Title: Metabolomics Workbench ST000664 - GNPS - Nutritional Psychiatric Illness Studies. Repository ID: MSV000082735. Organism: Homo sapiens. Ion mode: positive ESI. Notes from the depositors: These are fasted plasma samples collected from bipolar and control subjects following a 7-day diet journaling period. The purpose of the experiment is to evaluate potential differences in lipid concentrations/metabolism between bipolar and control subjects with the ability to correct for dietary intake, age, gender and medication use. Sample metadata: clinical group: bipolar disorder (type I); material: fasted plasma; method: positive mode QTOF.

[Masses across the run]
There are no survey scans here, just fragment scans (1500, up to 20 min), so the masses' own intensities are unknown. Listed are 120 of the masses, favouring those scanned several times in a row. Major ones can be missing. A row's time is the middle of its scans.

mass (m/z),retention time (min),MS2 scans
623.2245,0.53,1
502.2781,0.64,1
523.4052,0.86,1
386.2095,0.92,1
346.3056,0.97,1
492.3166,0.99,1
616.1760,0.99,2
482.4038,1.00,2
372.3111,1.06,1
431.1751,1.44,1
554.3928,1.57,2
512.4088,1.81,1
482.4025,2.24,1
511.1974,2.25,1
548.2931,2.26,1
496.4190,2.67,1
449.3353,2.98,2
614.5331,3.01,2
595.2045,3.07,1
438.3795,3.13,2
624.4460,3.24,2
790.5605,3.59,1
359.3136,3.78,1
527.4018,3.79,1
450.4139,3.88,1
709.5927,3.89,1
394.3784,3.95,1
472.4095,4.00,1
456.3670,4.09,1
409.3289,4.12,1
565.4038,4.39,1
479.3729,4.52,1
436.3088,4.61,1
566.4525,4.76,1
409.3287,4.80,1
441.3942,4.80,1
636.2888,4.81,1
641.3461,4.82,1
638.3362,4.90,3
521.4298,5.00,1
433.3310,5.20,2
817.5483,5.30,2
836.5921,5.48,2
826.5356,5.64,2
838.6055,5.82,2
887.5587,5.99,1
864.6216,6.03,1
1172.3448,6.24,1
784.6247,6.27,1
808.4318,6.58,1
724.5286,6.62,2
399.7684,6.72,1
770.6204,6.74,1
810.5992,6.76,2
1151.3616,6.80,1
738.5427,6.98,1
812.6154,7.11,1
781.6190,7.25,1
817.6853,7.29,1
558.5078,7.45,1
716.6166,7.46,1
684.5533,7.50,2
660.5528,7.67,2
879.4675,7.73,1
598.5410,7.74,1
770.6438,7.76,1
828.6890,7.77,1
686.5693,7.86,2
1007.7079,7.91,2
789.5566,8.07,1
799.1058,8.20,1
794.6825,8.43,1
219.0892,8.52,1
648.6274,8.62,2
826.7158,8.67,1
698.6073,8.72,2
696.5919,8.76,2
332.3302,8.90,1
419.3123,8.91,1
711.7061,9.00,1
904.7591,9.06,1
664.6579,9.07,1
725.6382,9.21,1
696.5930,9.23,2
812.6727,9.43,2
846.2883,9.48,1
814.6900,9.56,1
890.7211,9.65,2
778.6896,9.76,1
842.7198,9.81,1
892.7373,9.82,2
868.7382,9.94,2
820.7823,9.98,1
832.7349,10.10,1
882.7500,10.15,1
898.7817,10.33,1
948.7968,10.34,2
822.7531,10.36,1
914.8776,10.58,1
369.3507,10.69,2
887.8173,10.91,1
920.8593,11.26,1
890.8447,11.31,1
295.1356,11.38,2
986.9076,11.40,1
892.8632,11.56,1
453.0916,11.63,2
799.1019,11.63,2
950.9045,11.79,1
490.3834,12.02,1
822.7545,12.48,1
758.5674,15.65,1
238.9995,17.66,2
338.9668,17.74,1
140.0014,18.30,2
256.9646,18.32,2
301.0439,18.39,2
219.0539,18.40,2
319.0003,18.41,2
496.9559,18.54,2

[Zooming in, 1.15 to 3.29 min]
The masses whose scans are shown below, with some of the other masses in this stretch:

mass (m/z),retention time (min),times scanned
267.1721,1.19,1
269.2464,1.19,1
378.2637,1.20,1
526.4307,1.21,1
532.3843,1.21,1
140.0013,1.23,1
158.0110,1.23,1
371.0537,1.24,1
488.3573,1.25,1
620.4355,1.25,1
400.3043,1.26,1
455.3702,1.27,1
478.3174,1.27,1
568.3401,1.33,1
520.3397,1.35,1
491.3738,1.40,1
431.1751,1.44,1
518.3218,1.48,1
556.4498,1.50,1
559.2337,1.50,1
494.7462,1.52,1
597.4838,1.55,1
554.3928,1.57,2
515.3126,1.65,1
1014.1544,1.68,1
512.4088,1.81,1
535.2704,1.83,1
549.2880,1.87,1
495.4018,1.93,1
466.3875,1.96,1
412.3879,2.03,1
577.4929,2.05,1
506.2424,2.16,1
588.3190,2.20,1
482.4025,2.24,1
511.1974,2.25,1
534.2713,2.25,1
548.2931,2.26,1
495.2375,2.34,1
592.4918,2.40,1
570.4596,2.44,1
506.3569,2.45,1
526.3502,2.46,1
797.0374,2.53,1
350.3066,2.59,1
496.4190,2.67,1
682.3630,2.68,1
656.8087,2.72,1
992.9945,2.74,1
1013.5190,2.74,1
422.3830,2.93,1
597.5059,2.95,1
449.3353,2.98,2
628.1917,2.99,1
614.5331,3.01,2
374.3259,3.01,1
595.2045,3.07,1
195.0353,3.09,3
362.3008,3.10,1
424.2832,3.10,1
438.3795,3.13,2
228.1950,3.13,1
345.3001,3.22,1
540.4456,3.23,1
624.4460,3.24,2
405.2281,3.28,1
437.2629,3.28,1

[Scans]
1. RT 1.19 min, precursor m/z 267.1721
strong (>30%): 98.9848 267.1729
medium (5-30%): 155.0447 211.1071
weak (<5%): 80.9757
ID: Formula candidates: C12H28O4P+, score 0.13.

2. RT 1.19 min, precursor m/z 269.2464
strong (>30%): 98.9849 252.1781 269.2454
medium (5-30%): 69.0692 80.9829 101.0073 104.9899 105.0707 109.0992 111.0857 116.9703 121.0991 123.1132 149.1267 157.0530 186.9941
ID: Fragments with one fitting formula: 69.0692 C5H9+.

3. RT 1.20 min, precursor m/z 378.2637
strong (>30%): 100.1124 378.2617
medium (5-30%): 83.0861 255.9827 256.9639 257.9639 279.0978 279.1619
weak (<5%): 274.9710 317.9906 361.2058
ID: Ion C22H36NO4+, likely [M+H]+ of C22H35NO4; structure open. Confidence 0.93. Likely class: Benzene and substituted derivatives.
Annotated peaks: 83.0861 C6H11+ | 100.1124 C6H14N+ | 378.2617 C22H36NO4+ precursor

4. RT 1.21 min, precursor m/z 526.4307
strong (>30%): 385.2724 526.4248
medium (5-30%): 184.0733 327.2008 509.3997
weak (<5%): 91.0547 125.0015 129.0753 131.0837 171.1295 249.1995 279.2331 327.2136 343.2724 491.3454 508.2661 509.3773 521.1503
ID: Ion formula C27H60NO8+; adduct and structure open. A better scan would help confirm this.

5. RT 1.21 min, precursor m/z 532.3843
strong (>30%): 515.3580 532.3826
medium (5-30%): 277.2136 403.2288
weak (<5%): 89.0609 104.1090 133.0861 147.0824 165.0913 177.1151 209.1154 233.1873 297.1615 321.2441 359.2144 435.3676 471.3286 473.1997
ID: Tentatively CC(C)(C)CC(C)(C)c1ccc(OCCOCCOCCOCCOCCOCCOCCO)cc1 (C28H50O8, [M+NH4]+). Confidence 0.62. Likely class: Benzene and substituted derivatives. A better scan would help confirm this.
Structure candidates for C28H50O8 [M+NH4]+, most likely first: CC(C)(C)CC(C)(C)c1ccc(OCCOCCOCCOCCOCCOCCOCCO)cc1 (0.62) | CCCCCC(C)(C)c1ccc(OCCOCCOCCOCCOCCOCCOCCO)cc1 (0.04) | none of these (0.34)
Annotated peaks: 165.0913 C10H13O2+ | 435.3676 C24H51O6+ (C4H3NO2 lost) | 515.3580 C28H51O8+ (NH3 lost) | 532.3826 C28H54NO8+ precursor

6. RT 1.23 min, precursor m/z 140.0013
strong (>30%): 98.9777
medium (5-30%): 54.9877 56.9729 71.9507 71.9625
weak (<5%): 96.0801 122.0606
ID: Likely inorganic or metal-containing ion. Confidence 0.80.

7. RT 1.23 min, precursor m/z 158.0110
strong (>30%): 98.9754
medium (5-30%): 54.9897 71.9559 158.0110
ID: Likely inorganic or metal-containing ion. Confidence 0.80.

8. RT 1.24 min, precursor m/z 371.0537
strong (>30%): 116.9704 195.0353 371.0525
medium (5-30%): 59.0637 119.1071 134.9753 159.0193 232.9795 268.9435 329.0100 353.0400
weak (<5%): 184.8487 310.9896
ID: Likely metal adduct ion. Confidence 0.78.

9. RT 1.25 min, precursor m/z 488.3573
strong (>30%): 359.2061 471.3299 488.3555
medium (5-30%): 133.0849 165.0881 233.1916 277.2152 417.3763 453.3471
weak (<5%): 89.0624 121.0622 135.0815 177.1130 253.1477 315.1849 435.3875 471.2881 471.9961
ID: Best ion formula, uncertain: C26H50NO7+. This spectrum alone may not be enough to confirm it. Confidence 0.56.
Structure candidates for C26H46O7 [M+NH4]+, most likely first: CC(C)(C)CC(C)(C)c1ccc(OCCOCCOCCOCCOCCOCCO)cc1 (0.38) | none of these (0.62)
Annotated peaks: 233.1916 C16H25O+ | 359.2061 C18H31O7+ | 453.3471 C26H47NO5+• | 471.3299 C26H47O7+ (NH3 lost) | 488.3555 C26H50NO7+ precursor

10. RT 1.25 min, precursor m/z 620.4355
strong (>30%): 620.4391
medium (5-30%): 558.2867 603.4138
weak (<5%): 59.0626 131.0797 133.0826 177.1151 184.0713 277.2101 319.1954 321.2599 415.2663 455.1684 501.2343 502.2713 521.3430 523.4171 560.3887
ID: Best ion formula, uncertain: C32H62NO10+.

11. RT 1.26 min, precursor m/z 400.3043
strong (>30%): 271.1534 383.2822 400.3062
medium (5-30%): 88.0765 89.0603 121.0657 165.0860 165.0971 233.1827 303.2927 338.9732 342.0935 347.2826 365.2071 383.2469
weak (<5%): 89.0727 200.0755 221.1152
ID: Tentatively Triton X-45(n=4), CC(C)(C)CC(C)(C)c1ccc(OCCOCCOCCOCCO)cc1 (C22H38O5, [M+NH4]+). Confidence 0.65.
Structure candidates for C22H38O5 [M+NH4]+, most likely first: Triton X-45(n=4), CC(C)(C)CC(C)(C)c1ccc(OCCOCCOCCOCCO)cc1 (0.65) | CCCCCC(C)(C)c1ccc(OCCOCCOCCOCCO)cc1 (0.03) | none of these (0.32)
Annotated peaks: 121.0657 C8H9O+ | 271.1534 C14H23O5+ | 303.2927 C21H37N+• | 383.2822 C22H39O5+ (NH3 lost) | 400.3062 C22H42NO5+ precursor

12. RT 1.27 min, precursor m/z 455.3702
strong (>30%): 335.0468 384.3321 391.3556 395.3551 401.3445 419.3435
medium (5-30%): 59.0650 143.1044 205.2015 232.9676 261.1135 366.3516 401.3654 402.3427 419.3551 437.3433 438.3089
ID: Formula candidates: C27H51O5+, score 0.24. Mass differences fit CH2O2 + H2O to 391.3556.

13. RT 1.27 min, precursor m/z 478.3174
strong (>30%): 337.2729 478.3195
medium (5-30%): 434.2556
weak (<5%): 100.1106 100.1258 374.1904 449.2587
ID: Formula candidates: C27H44NO6+, score 0.09.

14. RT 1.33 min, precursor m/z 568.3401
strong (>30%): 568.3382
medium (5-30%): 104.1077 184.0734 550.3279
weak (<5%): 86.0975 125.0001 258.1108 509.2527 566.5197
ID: Lipid: LPC 22:6 (C30H50NO7P, [M+H]+). The chain is known only by its carbons and double bonds.
Annotated peaks: 86.0975 C5H12N+ | 104.1077 C5H14NO+ | 125.0001 C2H6O4P+ | 184.0734 C5H15NO4P+ | 550.3279 C30H49NO6P+ (H2O lost) | 568.3382 C30H51NO7P+ precursor

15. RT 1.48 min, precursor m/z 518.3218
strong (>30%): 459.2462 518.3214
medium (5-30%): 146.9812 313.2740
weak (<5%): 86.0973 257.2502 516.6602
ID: Tentatively the lipid LPC 16:0 (C24H50NO7P, [M+Na]+). Confidence 0.64.
Annotated peaks: 146.9812 C2H5NaO4P+ | 313.2740 C19H37O3+ | 459.2462 C21H41NaO7P+ (C3H9N lost) | 518.3214 C24H50NNaO7P+ precursor

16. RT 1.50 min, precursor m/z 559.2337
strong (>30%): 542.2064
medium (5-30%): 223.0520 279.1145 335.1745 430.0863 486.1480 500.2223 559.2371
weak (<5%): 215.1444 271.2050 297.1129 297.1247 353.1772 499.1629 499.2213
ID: Formula candidates: C29H34F3N4O2S+, score 0.14.

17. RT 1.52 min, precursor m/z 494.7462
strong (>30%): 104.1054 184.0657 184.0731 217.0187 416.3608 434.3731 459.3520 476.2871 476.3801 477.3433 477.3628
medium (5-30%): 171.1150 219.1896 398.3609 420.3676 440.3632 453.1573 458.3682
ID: No confident match or formula.

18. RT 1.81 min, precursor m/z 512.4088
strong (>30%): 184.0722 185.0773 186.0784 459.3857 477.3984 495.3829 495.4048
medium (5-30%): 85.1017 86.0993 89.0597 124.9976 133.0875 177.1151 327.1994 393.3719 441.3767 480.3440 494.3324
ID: Mass differences fit NH3 to 495.3829. Fragments with one fitting formula: 89.0597 C4H9O2+, 85.1017 C6H13+.

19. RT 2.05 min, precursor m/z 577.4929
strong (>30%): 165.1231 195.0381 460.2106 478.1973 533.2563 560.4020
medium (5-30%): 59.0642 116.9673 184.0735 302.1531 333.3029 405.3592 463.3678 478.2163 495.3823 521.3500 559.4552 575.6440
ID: Fragments with one fitting formula: 165.1231 C6H17N2O3+.

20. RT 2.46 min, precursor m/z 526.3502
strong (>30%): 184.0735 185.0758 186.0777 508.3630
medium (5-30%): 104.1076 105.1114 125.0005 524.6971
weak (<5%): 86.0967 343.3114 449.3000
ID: Ion C25H53NO8P+, likely [M+H]+ of C25H52NO8P; structure open.

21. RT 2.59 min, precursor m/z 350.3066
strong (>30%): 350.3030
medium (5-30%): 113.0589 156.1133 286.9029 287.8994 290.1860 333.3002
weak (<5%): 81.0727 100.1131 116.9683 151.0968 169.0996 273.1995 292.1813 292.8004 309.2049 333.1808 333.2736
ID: Fragments with one fitting formula: 100.1131 C6H14N+.

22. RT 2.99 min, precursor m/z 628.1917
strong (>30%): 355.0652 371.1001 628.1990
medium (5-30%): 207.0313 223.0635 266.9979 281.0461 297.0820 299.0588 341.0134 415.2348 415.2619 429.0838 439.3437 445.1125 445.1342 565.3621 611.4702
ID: Likely siloxane background ion. Confidence 0.95.

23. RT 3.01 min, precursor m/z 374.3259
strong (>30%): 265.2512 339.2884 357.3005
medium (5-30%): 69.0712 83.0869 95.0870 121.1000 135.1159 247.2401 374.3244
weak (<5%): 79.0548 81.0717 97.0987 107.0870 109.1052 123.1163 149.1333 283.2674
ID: Ion formula C21H44NO4+; adduct and structure open. Another ion of the same compound would help confirm this. Confidence 0.95.
Annotated peaks: 149.1333 C11H17+ | 339.2884 C21H39O3+ (H2O + NH3 lost) | 357.3005 C21H41O4+ (NH3 lost) | 374.3244 C21H44NO4+ precursor

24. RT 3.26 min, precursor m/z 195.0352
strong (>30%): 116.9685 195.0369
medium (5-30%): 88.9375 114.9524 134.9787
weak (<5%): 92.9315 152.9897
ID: Likely inorganic or metal-containing ion. Confidence 0.80.

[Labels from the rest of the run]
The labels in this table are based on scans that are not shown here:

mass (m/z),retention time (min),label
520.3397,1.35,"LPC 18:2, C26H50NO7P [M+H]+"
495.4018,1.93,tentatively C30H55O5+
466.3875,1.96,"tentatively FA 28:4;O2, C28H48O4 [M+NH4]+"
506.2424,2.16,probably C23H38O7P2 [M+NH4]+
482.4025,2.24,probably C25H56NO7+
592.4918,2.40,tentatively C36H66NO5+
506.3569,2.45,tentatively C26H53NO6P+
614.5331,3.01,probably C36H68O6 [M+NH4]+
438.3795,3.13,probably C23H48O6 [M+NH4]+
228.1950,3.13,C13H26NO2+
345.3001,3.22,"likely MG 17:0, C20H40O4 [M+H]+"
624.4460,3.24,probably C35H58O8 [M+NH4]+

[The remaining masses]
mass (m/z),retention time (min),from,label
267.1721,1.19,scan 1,unknown
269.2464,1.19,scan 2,unknown
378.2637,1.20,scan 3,probably C22H35NO4 [M+H]+
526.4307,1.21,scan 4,probably C27H60NO8+
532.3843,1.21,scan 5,"tentatively CC(C)(C)CC(C)(C)c1ccc(OCCOCCOCCOCCOCCOCCOCCO)cc1, C28H50O8 [M+NH4]+, usually a lab contaminant"
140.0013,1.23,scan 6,probably an inorganic or metal-containing ion
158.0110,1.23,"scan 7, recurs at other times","probably an inorganic or metal-containing ion (perhaps background, or a peak's tail)"
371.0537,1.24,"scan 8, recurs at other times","probably a metal adduct ion (perhaps background, or a peak's tail)"
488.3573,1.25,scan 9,tentatively C26H50NO7+
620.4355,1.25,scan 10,tentatively C32H62NO10+
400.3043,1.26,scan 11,"tentatively Triton X-45(n=4), C22H38O5 [M+NH4]+, usually a lab contaminant"
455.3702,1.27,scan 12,unknown
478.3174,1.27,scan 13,unknown
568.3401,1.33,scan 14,"LPC 22:6, C30H50NO7P [M+H]+"
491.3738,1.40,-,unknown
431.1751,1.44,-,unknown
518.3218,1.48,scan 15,"tentatively LPC 16:0, C24H50NO7P [M+Na]+"
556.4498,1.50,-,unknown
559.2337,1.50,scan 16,unknown
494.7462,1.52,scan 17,unknown
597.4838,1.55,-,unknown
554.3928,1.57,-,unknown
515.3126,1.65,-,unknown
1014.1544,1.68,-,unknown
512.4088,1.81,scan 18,unknown
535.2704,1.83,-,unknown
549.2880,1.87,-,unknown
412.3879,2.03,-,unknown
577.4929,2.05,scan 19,unknown
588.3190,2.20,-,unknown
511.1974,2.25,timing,probably [M+Na]+ of the molecule that gives 506.2424 (C23H38O7P2)
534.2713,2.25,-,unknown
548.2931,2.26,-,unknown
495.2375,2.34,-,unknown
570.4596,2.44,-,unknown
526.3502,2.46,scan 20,probably C25H52NO8P [M+H]+
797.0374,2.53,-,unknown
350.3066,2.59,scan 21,unknown
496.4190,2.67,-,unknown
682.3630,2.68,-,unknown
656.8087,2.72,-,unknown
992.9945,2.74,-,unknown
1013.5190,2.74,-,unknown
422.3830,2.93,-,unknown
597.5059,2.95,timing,probably [M+H]+ of the molecule that gives 614.5331 (C36H68O6)
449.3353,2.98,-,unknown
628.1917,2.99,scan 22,probably a siloxane background ion
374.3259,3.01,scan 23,probably C21H44NO4+
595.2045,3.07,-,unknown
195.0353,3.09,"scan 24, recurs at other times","probably an inorganic or metal-containing ion (perhaps background, or a peak's tail)"
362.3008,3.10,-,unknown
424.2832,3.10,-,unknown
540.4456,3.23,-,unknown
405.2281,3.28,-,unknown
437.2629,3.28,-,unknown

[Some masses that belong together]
- At 2.16 min, 2 masses probably come from one molecule, C23H38O7P2: 506.2424 [M+NH4]+ and 511.1974 [M+Na]+.
- At 3.01 min, 2 masses probably come from one molecule, C36H68O6: 614.5331 [M+NH4]+ and 597.5059 [M+H]+.